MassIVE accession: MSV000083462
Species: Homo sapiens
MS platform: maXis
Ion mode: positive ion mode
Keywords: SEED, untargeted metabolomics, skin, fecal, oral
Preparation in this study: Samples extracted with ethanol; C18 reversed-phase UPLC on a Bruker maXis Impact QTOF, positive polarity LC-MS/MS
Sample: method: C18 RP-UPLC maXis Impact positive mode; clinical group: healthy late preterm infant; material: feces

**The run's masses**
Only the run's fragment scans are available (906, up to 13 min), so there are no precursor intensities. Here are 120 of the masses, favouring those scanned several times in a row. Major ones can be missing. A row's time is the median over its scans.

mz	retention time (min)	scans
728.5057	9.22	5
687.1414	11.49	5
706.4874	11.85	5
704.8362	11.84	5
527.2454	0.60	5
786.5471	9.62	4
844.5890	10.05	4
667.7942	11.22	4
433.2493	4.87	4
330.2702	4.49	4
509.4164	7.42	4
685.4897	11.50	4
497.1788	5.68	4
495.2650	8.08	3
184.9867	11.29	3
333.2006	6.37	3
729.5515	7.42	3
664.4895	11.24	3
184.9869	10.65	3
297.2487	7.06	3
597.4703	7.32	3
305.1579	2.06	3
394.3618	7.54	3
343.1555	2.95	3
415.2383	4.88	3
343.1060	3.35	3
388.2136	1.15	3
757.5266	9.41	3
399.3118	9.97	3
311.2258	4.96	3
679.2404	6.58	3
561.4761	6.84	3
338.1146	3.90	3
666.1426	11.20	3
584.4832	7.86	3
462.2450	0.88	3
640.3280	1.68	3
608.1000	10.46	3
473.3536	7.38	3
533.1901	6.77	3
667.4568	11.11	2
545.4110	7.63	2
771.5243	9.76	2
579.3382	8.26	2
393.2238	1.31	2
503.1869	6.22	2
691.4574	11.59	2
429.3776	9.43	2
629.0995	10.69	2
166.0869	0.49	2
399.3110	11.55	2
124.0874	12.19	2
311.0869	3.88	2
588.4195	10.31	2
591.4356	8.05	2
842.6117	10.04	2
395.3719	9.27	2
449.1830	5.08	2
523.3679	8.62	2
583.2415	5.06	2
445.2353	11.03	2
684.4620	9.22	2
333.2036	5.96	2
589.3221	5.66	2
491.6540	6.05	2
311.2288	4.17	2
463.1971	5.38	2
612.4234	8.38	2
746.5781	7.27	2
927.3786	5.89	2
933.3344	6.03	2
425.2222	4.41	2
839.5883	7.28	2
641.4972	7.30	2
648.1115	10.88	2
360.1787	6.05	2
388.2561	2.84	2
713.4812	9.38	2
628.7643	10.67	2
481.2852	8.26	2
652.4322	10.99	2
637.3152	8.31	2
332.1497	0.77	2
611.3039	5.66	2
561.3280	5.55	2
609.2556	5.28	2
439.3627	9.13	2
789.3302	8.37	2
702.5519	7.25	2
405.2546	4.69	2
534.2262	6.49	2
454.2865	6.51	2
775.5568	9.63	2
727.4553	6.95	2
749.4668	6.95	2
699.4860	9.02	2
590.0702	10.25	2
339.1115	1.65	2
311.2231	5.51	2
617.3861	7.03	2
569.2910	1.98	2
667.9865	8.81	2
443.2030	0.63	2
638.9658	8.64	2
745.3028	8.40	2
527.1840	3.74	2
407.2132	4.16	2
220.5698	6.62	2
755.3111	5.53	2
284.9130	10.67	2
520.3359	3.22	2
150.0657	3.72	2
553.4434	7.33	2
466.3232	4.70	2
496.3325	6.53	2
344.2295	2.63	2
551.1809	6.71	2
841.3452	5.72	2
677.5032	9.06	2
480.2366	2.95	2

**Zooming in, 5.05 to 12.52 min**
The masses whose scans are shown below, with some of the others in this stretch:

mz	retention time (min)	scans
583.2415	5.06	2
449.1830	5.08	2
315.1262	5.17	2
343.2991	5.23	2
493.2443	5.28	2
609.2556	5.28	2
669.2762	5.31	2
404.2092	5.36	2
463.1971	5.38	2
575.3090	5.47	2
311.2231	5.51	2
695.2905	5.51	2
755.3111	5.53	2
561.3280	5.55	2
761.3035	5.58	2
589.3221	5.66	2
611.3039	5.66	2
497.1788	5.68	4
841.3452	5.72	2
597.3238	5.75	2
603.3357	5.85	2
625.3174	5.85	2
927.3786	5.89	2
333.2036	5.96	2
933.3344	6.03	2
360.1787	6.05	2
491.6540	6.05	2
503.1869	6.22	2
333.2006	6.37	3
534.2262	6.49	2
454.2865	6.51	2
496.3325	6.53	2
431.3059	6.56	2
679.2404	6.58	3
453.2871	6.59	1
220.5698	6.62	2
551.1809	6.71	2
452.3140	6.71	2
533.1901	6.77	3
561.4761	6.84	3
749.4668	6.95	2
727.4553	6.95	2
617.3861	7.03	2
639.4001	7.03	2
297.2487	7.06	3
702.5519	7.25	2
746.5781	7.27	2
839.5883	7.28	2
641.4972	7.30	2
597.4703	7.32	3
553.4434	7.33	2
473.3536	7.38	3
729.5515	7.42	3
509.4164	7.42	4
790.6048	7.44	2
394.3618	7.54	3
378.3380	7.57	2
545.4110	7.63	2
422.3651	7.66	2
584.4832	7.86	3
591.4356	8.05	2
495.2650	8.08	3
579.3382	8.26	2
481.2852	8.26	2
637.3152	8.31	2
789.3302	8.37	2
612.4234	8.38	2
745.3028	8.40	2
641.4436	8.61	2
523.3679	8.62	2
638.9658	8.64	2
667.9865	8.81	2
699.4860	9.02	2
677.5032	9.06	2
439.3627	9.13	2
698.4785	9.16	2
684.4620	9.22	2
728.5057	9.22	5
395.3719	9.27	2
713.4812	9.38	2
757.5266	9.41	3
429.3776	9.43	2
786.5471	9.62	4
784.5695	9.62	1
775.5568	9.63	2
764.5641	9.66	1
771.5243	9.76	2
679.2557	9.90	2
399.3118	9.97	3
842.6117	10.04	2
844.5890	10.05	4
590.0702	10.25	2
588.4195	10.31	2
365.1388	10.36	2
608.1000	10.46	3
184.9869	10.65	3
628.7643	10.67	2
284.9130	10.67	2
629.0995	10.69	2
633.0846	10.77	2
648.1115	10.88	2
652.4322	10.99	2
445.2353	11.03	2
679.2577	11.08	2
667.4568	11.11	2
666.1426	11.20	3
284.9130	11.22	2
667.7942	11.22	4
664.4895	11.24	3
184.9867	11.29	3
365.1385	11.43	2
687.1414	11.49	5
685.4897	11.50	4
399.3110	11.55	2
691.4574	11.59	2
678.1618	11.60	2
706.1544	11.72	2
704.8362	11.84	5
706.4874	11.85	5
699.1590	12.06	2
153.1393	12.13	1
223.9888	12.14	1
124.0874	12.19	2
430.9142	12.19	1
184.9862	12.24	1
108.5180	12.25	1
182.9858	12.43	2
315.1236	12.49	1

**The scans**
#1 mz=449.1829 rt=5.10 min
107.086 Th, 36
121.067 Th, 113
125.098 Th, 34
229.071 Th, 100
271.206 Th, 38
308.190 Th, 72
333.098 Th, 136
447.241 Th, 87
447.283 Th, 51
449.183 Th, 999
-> Best ion formula, uncertain: C21H30NaO9+. This scan alone may not settle the call. (p = 0.85).
Peaks: 449.183 C21H30NaO9+ (precursor); 333.098 C15H18NaO7+; 121.067 C8H9O+; 107.086 C8H11+

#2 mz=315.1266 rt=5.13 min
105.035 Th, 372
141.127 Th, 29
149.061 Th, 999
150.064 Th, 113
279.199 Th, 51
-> Likely Diethylene glycol dibenzoate, O=C(OCCOCCOC(=O)c1ccccc1)c1ccccc1 or a close isomer (C18H18O5, [M+H]+). (p = 0.89).
Possible structures for C18H18O5 [M+H]+ (probability): Diethylene glycol dibenzoate, O=C(OCCOCCOC(=O)c1ccccc1)c1ccccc1: 48%; something else: 52%
Peaks: 149.061 C9H9O2+; 105.035 C7H5O+

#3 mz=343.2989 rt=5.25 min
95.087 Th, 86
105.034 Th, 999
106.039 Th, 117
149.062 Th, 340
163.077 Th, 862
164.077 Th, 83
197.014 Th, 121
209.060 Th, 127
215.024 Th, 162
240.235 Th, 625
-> Ion formula C19H39N2O3+; adduct and structure open. (p = 0.98). Class: Carboxylic acids and derivatives. This scan alone may not settle the call.
Peaks: 240.235 C15H30NO+; 163.077 C10H11O2+; 149.062 C9H9O2+; 105.034 C7H5O+; 95.087 C7H11+

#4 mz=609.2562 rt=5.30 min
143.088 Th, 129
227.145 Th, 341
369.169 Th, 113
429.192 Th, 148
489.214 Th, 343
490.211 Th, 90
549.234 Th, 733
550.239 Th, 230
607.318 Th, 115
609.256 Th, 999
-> C28H42NaO13+; most likely C28H42O13 as [M+Na]+. No structure assigned. This scan alone may not settle the call. (p = 0.90).
Peaks: 609.256 C28H42NaO13+ (precursor); 429.192 C22H30NaO7+; 369.169 C20H26NaO5+; 227.145 C16H19O+

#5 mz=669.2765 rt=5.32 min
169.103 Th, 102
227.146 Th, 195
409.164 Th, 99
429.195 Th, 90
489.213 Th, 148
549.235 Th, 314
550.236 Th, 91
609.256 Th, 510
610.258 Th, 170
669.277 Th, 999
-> Best ion formula, uncertain: C30H46NaO15+. (p = 0.69).
Peaks: 669.277 C30H46NaO15+ (precursor); 489.213 C24H34NaO9+; 429.195 C17H33O12+; 409.164 C15H30NaO11+; 227.146 C16H19O+; 169.103 C13H13+

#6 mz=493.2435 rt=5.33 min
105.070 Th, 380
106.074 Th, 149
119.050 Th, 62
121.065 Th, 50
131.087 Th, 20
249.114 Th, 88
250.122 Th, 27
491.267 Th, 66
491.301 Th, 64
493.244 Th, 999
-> C24H38NaO9+; most likely C24H38O9 as [M+Na]+. No structure assigned. This scan alone may not settle the call. (p = 0.71).
Peaks: 493.244 C24H38NaO9+ (precursor); 249.114 C14H17O4+; 131.087 C10H11+; 121.065 C8H9O+; 119.050 C8H7O+; 105.070 C8H9+

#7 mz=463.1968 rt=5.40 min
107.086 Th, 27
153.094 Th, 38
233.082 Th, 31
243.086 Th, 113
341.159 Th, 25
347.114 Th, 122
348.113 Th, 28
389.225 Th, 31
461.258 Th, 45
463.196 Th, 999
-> Best ion formula, uncertain: C22H32NaO9+. This scan alone may not settle the call. (p = 0.86).
Peaks: 463.196 C22H32NaO9+ (precursor); 347.114 C16H20NaO7+; 233.082 C13H13O4+; 107.086 C8H11+

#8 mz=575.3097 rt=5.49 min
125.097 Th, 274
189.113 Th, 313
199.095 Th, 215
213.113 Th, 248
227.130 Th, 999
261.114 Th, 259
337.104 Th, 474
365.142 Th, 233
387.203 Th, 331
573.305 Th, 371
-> No annotation.

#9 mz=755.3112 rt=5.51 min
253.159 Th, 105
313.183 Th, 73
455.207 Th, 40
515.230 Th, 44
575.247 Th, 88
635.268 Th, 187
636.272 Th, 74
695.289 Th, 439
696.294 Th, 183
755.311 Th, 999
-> Best ion formula, uncertain: C34H52NaO17+. (p = 0.67).
Peaks: 755.311 C34H52NaO17+ (precursor); 695.289 C32H48NaO15+ (C2H4O2 lost); 575.247 C28H40NaO11+

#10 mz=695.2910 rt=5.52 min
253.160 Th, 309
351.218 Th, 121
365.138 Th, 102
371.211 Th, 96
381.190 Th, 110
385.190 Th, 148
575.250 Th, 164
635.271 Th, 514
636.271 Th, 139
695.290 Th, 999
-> Best ion formula, uncertain: C32H48NaO15+. (p = 0.56).
Peaks: 695.290 C32H48NaO15+ (precursor); 385.190 C19H29O8+; 371.211 C19H31O7+; 253.160 C18H21O+

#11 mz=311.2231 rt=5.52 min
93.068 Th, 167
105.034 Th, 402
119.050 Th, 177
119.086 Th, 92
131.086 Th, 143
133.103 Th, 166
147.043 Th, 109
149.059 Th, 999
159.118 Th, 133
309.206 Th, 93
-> Ion formula C18H31O4+; adduct and structure open. This scan alone may not settle the call. (p = 0.95).
Peaks: 159.118 C12H15+; 149.059 C9H9O2+; 147.043 C9H7O2+; 133.103 C10H13+; 131.086 C10H11+; 119.086 C9H11+; 119.050 C8H7O+; 105.034 C7H5O+; 93.068 C7H9+

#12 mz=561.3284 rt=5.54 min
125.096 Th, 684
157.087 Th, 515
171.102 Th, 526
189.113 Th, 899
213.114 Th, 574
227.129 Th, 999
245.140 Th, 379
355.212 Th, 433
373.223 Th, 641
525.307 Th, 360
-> Best ion formula, uncertain: C28H49O11+.
Peaks: 525.307 C28H45O9+ (2 H2O lost); 373.223 C19H33O7+; 355.212 C19H31O6+; 245.140 C12H21O5+; 227.129 C12H19O4+; 213.114 C11H17O4+; 189.113 C9H17O4+; 171.102 C9H15O3+; 157.087 C8H13O3+; 125.096 C8H13O+

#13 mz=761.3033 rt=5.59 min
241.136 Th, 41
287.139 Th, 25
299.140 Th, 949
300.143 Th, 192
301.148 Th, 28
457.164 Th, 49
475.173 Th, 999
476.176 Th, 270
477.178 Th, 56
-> [M+H]+ of C39H44N4O12; a weak lead is Bilirubin glucuronide, C=CC1=C(C)C(=Cc2[nH]c(Cc3[nH]c(C=C4NC(=O)C(C)=C4C=C)c(C)c3CCC(=O)O)c(CCC(=O)OC3OC(C(=O)O)C(O)C(O)C3O)c2C)NC1=O or something close to it. (p = 0.53). Class: Tetrapyrroles and derivatives.
Possible structures for C39H44N4O12 [M+H]+ (probability): Bilirubin glucuronide, C=CC1=C(C)C(=Cc2[nH]c(Cc3[nH]c(C=C4NC(=O)C(C)=C4C=C)c(C)c3CCC(=O)O)c(CCC(=O)OC3OC(C(=O)O)C(O)C(O)C3O)c2C)NC1=O: 23%; mono(glucosyluronic acid)bilirubin, C=CC1=C(C)C(=Cc2[nH]c(Cc3[nH]c(C=C4NC(=O)C(C)=C4C=C)c(C)c3CCC(=O)OC3OC(C(=O)O)C(O)C(O)C3O)c(CCC(=O)O)c2C)NC1=O: 21%; C=CC1=C(C)C(=Cc2[nH]c(Cc3[nH]c(C=C4NC(=O)C(C)=C4C=C)c(C)c3CCC(=O)O)c(CCC(=O)OC3C(O)C(O)OC(C(=O)O)C3O)c2C)NC1=O: 3%; C=CC1=C(C)C(=Cc2[nH]c(Cc3[nH]c(C=C4NC(=O)C(C)=C4C=C)c(C)c3CCC(=O)O)c(CCC(=O)OC3C(O)OC(C(=O)O)C(O)C3O)c2C)NC1=O: 3%; something else: 50%
Peaks: 241.136 C15H17N2O+

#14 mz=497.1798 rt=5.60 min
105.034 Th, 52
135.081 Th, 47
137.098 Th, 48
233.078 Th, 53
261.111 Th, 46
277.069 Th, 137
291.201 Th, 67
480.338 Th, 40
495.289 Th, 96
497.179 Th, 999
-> C25H30NaO9+; most likely C25H30O9 as [M+Na]+. No structure assigned. (p = 0.86). Class: Benzene and substituted derivatives. This scan alone may not settle the call.
Peaks: 497.179 C25H30NaO9+ (precursor); 233.078 C11H14NaO4+; 137.098 C9H13O+; 135.081 C9H11O+; 105.034 C7H5O+

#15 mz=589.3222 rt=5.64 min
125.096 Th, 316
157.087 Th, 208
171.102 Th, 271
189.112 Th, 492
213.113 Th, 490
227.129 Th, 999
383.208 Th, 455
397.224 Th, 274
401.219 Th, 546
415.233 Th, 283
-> Best ion formula, uncertain: C29H49O12+.
Peaks: 415.233 C21H35O8+; 401.219 C20H33O8+; 397.224 C21H33O7+; 383.208 C20H31O7+; 227.129 C12H19O4+; 213.113 C11H17O4+; 189.112 C9H17O4+; 171.102 C9H15O3+; 157.087 C8H13O3+; 125.096 C8H13O+

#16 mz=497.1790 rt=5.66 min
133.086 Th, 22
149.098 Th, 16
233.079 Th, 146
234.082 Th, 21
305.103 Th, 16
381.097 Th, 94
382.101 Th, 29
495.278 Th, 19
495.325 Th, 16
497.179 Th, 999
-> C25H30NaO9+; most likely C25H30O9 as [M+Na]+. No structure assigned. (p = 0.87). Class: Benzene and substituted derivatives.
Peaks: 497.179 C25H30NaO9+ (precursor); 381.097 C19H18NaO7+; 149.098 C10H13O+; 133.086 C6H13O3+

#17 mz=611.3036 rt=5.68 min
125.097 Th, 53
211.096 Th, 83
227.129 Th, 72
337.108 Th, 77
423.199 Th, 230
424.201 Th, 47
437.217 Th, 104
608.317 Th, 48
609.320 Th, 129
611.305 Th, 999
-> Best ion formula, uncertain: C29H48NaO12+.
Peaks: 611.305 C29H48NaO12+ (precursor); 337.108 C11H22NaO10+; 227.129 C12H19O4+; 125.097 C8H13O+

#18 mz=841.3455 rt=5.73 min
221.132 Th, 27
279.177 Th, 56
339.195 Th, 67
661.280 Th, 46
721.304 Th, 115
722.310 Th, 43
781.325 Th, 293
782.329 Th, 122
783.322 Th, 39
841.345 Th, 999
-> Mass differences fit C2H4O2 to 781.325, C6H12O6 to 661.280.

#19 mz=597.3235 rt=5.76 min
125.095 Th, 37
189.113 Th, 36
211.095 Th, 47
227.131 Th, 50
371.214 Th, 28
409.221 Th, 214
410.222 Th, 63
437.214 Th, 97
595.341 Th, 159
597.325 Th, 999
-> Best ion formula, uncertain: C29H50NaO11+.
Peaks: 597.325 C29H50NaO11+ (precursor); 437.214 C21H34NaO8+; 227.131 C12H19O4+; 189.113 C9H17O4+

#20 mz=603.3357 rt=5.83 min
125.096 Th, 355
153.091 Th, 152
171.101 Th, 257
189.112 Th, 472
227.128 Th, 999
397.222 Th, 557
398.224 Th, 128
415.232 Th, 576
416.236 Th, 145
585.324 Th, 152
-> Best ion formula, uncertain: C30H51O12+.
Peaks: 585.324 C30H49O11+ (H2O lost); 415.232 C21H35O8+; 397.222 C21H33O7+; 227.128 C12H19O4+; 189.112 C9H17O4+; 171.101 C9H15O3+; 153.091 C9H13O2+; 125.096 C8H13O+

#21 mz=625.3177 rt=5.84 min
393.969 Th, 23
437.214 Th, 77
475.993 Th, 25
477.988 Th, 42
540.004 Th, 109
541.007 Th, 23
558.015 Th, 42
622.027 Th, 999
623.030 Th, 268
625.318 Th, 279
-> Best ion formula, uncertain: C30H50NaO12+. This scan alone may not settle the call. Some main peaks are unassigned, so the spectrum may be mixed.

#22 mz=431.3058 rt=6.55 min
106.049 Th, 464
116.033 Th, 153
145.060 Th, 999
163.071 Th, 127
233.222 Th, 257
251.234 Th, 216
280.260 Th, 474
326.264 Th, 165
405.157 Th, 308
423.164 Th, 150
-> [M+H]+ of C22H42N2O6; a weak lead is N-3-hydroxy-13-methyl-hexadecanoyl glycyl-serine, CC(C)CCCCCCCCCCCC(O)CC(=O)NCC(=O)NC(CO)C(=O)O or something close to it. (p = 0.61). Class: Carboxylic acids and derivatives.
Peaks: 233.222 C12H29N2O2+; 163.071 C5H11N2O4+; 145.060 C5H9N2O3+; 116.033 C4H6NO3+; 106.049 C3H8NO3+

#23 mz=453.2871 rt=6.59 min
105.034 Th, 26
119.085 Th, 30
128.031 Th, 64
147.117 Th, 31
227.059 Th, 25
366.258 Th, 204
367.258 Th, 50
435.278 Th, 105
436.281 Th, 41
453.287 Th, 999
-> Elutes with scan 22, and together they fit one molecule, C22H42N2O6, as [M+H]+ there and [M+Na]+ here. From this scan alone: Mass differences fit H2O to 435.278.

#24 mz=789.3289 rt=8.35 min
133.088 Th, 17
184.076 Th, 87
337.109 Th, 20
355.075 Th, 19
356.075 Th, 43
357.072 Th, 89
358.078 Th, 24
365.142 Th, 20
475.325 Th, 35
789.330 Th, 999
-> No confident match or formula.

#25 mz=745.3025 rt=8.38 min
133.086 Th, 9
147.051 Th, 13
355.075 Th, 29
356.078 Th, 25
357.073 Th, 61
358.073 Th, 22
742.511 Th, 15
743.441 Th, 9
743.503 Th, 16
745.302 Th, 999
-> Ranked ion formulas (unconfirmed): C33H49N2O17+, score 0.09.

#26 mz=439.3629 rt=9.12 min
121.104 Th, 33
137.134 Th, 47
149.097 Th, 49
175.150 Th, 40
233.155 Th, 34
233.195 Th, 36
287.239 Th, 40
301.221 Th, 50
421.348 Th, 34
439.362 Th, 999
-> C30H47O2+; most likely C30H46O2 as [M+H]+. No structure assigned. (p = 0.88). Class: Prenol lipids. This scan alone may not settle the call.
Possible structures for C30H46O2 [M+H]+ (probability): CC1(CO)CCC2(C)CCC3(C)C(=CC(=O)C4C5(C)CC=CC(C)(C)C5CCC43C)C2C1: 6%; CC1CCC2(C)CCC3(C)C(=CC(=O)C4C5(C)CCC(=O)C(C)(C)C5CCC43C)C2C1C: 5%; Olean-12-ene-3,11-dione, CC1(C)CCC2(C)CCC3(C)C(=CC(=O)C4C5(C)CCC(=O)C(C)(C)C5CCC43C)C2C1: 5%; something else: 84%
Peaks: 439.362 C30H47O2+ (precursor); 421.348 C30H45O+ (H2O lost); 287.239 C20H31O+; 233.155 C15H21O2+; 175.150 C13H19+; 149.097 C10H13O+; 137.134 C10H17+

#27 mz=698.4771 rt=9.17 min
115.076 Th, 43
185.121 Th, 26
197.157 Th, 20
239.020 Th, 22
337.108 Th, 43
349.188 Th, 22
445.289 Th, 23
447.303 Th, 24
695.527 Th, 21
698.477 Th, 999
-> Best ion formula, uncertain: C38H69NO8P+. This scan alone may not settle the call.

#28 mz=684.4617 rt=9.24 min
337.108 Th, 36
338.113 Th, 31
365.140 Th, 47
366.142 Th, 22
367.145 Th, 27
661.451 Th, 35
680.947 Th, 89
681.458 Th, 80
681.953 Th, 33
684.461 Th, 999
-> No confident match or formula.

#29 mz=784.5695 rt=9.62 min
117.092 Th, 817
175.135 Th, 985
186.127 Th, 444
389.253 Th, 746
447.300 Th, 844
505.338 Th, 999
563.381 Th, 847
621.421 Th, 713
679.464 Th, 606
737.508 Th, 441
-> Best ion formula, uncertain: C44H83NO6PS+. This scan alone may not settle the call. (p = 0.53).
Peaks: 447.300 C27H44O3P+; 186.127 C13H16N+; 175.135 C9H19O3+; 117.092 C6H13O2+

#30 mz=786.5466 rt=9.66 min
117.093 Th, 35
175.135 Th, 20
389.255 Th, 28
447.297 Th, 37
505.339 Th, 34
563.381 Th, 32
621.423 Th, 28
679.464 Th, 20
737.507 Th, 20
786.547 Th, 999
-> Best ion formula, uncertain: C44H78NNaO7P+. This ion alone may not settle the call. (p = 0.73).
Peaks: 786.547 C44H78NNaO7P+ (precursor); 117.093 C6H13O2+

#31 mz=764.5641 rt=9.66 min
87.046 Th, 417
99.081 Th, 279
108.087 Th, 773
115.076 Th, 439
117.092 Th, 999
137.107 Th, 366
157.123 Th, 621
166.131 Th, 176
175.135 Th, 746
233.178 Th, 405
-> Tentatively the lipid PC O-36:6 (C44H78NO7P, [M+H]+). This scan alone may not settle the call. (p = 0.70).
Peaks: 157.123 C9H17O2+; 117.092 C6H13O2+; 115.076 C6H11O2+; 99.081 C6H11O+; 87.046 C4H7O2+

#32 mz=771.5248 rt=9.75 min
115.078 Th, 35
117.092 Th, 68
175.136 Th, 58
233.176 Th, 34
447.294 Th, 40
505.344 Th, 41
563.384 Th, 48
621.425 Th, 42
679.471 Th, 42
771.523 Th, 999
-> Unknown.

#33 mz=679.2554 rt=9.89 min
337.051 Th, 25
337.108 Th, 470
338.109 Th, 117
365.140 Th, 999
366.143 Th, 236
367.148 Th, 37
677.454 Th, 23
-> Ranked ion formulas (unconfirmed): C33H43O15+, score 0.12.

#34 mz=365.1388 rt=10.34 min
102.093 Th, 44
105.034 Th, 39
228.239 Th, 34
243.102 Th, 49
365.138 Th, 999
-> Best ion formula, uncertain: C22H21O5+. (p = 0.50).
Possible structures for C22H20O5 [M+H]+ (probability): C=C1C(O)C=CC(OC(=O)c2ccccc2)C1COC(=O)c1ccccc1: 10%; something else: 90%
Peaks: 365.138 C22H21O5+ (precursor); 243.102 C15H15O3+; 105.034 C7H5O+

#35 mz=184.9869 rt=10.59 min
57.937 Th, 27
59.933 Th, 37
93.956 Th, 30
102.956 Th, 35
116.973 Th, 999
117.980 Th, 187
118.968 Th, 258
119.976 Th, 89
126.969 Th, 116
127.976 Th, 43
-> Reads as inorganic or metal-containing ion. (p = 0.80)

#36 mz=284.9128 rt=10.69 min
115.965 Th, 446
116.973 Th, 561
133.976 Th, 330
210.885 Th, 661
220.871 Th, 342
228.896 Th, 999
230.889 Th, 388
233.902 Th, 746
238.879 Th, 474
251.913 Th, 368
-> Reads as inorganic or metal-containing ion. (p = 0.80)

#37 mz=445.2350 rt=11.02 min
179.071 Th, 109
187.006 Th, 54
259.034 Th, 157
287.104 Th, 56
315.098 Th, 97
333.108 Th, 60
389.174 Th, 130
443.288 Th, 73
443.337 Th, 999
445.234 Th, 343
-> Best ion formula, uncertain: C20H39NaO7P+. Some main peaks are unassigned, so the spectrum may be mixed.

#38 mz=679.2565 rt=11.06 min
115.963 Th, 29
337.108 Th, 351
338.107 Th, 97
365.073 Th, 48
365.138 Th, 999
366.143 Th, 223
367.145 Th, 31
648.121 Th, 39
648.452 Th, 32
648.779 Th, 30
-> Ranked ion formulas (unconfirmed): C33H43O15+, score 0.31; C31H44NaO15+, score 0.10.

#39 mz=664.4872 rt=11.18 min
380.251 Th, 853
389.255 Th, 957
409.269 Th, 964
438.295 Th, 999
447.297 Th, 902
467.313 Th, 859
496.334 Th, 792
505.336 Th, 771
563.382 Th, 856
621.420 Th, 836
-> Best ion formula, uncertain: C35H71NO8P+. This ion alone may not settle the call.

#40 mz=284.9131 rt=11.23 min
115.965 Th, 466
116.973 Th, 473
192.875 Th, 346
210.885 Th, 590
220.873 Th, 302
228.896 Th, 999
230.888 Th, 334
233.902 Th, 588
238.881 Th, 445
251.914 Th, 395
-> Reads as inorganic or metal-containing ion. (p = 0.80)

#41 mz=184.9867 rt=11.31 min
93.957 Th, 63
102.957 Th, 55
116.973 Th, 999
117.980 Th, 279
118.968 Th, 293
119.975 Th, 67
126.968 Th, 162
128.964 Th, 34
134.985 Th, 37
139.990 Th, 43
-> Reads as inorganic or metal-containing ion. (p = 0.80)

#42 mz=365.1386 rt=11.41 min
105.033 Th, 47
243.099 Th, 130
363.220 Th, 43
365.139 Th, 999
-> Best ion formula, uncertain: C20H22NaO5+. This scan alone may not settle the call. (p = 0.86).
Peaks: 365.139 C20H22NaO5+ (precursor); 105.033 C7H5O+

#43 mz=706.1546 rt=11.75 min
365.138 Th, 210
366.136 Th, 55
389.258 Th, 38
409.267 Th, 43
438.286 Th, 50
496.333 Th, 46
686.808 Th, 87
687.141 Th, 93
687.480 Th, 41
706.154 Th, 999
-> Unassigned.

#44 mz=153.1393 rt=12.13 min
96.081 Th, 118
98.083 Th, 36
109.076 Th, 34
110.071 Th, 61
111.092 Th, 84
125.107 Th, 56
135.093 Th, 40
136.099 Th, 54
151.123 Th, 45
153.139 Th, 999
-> Ion formula C9H17N2+; adduct and structure open.

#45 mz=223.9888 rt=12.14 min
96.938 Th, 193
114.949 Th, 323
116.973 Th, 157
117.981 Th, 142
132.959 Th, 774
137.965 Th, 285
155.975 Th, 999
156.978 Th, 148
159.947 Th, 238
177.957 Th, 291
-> Reads as inorganic or metal-containing ion. (p = 0.80)

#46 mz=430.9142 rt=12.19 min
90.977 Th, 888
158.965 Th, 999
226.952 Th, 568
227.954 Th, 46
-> Reads as salt cluster ion. (p = 0.80)

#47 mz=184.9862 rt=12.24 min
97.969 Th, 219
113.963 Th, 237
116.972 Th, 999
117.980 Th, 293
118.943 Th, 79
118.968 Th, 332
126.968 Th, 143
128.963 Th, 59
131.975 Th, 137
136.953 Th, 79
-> Reads as inorganic or metal-containing ion. (p = 0.80)

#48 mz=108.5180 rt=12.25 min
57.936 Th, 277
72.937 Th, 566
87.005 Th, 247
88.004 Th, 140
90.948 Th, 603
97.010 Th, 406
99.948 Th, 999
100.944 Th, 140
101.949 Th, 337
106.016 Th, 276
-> Reads as inorganic or metal-containing ion. This scan alone may not settle the call. (p = 0.78)

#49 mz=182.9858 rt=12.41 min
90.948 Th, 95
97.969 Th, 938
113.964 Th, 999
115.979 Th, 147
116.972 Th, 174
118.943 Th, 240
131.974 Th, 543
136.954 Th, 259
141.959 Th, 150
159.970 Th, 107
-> Reads as inorganic or metal-containing ion. (p = 0.80)

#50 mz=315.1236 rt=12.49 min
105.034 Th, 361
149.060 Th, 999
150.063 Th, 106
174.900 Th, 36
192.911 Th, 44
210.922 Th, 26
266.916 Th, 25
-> Likely Diethylene glycol dibenzoate, O=C(OCCOCCOC(=O)c1ccccc1)c1ccccc1 (C18H18O5, [M+H]+). This scan alone may not settle the call. (p = 0.82).
Possible structures for C18H18O5 [M+H]+ (probability): Diethylene glycol dibenzoate, O=C(OCCOCCOC(=O)c1ccccc1)c1ccccc1: 82%; something else: 18%
Peaks: 149.060 C9H9O2+; 105.034 C7H5O+ benzoyl

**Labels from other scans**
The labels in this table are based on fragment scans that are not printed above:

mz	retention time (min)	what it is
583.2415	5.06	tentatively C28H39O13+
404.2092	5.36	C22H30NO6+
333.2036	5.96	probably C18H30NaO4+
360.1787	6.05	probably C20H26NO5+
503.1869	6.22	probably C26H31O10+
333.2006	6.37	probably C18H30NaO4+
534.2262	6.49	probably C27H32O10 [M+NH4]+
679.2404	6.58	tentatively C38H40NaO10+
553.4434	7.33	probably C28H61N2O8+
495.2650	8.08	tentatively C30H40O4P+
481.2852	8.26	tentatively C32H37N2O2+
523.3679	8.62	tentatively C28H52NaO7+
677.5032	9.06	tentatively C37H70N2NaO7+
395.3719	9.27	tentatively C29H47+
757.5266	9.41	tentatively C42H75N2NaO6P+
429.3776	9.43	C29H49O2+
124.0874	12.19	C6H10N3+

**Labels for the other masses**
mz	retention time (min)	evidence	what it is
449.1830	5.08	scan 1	tentatively C21H30NaO9+
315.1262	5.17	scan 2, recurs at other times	likely Diethylene glycol dibenzoate or an isomer, C18H18O5 [M+H]+, usually a lab contaminant (perhaps background, or a peak's tail)
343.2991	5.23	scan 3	probably C19H39N2O3+
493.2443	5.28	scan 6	probably C24H38O9 [M+Na]+
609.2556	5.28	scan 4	probably C28H42O13 [M+Na]+
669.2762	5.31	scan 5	tentatively C30H46NaO15+
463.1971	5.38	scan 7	tentatively C22H32NaO9+
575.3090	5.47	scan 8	unknown
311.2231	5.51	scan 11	probably C18H31O4+
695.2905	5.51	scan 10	tentatively C32H48NaO15+
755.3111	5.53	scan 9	tentatively C34H52NaO17+
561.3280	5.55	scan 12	tentatively C28H49O11+
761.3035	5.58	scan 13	tentatively Bilirubin glucuronide or an isomer, C39H44N4O12 [M+H]+
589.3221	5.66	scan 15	tentatively C29H49O12+
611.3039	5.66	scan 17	tentatively C29H48NaO12+
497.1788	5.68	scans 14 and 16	probably C25H30O9 [M+Na]+
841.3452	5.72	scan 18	unknown
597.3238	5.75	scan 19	tentatively C29H50NaO11+
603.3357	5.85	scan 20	tentatively C30H51O12+
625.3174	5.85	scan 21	tentatively C30H50NaO12+ (the spectrum may be mixed)
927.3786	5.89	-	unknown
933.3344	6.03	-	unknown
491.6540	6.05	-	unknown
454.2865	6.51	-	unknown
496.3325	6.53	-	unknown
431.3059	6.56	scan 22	tentatively N-3-hydroxy-13-methyl-hexadecanoyl glycyl-serine or an isomer, C22H42N2O6 [M+H]+
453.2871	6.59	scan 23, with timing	probably [M+Na]+ of the molecule that gives 431.3059 (C22H42N2O6)
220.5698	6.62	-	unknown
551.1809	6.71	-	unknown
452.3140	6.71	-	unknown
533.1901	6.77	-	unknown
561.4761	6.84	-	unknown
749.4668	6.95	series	likely a PEG-type polymer or detergent, one of a series 44.026 Da apart in neutral mass
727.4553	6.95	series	likely a PEG-type polymer or detergent, one of a series 44.026 Da apart in neutral mass
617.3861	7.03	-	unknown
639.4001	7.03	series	likely a PEG-type polymer or detergent, one of a series 44.026 Da apart in neutral mass
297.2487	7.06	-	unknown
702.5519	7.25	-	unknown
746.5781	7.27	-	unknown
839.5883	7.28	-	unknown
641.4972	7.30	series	likely a PEG-type polymer or detergent, one of a series 44.026 Da apart in neutral mass
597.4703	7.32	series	likely a PEG-type polymer or detergent, one of a series 44.026 Da apart in neutral mass
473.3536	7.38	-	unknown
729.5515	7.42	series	likely a PEG-type polymer or detergent, one of a series 44.026 Da apart in neutral mass
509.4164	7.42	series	likely a PEG-type polymer or detergent, one of a series 44.026 Da apart in neutral mass
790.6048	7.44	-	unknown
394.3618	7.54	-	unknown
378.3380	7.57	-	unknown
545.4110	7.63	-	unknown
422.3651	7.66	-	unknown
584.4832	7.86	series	likely a PEG-type polymer or detergent, one of a series 44.026 Da apart in neutral mass
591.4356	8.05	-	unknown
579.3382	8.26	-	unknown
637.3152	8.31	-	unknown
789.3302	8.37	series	likely a PEG-type polymer or detergent, one of a series 44.026 Da apart in neutral mass
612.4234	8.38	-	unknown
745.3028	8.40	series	likely a PEG-type polymer or detergent, one of a series 44.026 Da apart in neutral mass
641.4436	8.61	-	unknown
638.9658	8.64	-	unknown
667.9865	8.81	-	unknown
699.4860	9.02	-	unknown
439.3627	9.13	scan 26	probably C30H46O2 [M+H]+
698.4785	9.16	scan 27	tentatively C38H69NO8P+
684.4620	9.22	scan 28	unknown
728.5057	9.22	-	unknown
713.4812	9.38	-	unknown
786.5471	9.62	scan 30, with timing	probably [M+Na]+ of the molecule that gives 764.5641 (tentatively PC O-36:6)
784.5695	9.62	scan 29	tentatively C44H83NO6PS+
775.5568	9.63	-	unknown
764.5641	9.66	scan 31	tentatively PC O-36:6, C44H78NO7P [M+H]+
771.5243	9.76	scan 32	unknown
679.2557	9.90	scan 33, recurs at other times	unknown (perhaps background, or a peak's tail)
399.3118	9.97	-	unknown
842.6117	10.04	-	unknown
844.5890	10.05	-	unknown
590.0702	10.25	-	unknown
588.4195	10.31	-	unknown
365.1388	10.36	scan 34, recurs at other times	tentatively C22H21O5+ (perhaps background, or a peak's tail)
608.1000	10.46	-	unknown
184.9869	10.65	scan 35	probably an inorganic or metal-containing ion
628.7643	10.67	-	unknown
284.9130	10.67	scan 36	probably an inorganic or metal-containing ion
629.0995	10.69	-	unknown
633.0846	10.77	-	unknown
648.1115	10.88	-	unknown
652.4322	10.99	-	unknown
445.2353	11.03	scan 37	tentatively C20H39NaO7P+ (the spectrum may be mixed)
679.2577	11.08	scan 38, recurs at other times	unknown (perhaps background, or a peak's tail)
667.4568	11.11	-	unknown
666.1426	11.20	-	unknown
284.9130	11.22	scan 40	probably an inorganic or metal-containing ion
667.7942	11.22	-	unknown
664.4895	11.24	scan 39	tentatively C35H71NO8P+
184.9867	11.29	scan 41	probably an inorganic or metal-containing ion
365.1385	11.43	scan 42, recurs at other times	tentatively C20H22NaO5+ (perhaps background, or a peak's tail)
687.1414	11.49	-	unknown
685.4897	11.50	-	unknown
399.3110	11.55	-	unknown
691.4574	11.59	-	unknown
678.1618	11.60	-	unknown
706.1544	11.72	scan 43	unknown
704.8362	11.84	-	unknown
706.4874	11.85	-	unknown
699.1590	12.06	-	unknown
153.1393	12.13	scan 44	probably C9H17N2+
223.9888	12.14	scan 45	probably an inorganic or metal-containing ion
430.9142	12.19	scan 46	probably a salt cluster ion
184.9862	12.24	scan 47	probably an inorganic or metal-containing ion
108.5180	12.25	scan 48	probably an inorganic or metal-containing ion
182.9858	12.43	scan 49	probably an inorganic or metal-containing ion
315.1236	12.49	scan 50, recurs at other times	likely Diethylene glycol dibenzoate, C18H18O5 [M+H]+, usually a lab contaminant (perhaps background, or a peak's tail)

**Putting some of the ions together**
- At 6.56 min, 2 masses probably come from one molecule, tentatively N-3-hydroxy-13-methyl-hexadecanoyl glycyl-serine or an isomer (C22H42N2O6): 431.3059 [M+H]+ and 453.2871 [M+Na]+.
- At 9.66 min, 2 masses probably come from one molecule, tentatively PC O-36:6 (C44H78NO7P): 764.5641 [M+H]+ and 786.5471 [M+Na]+.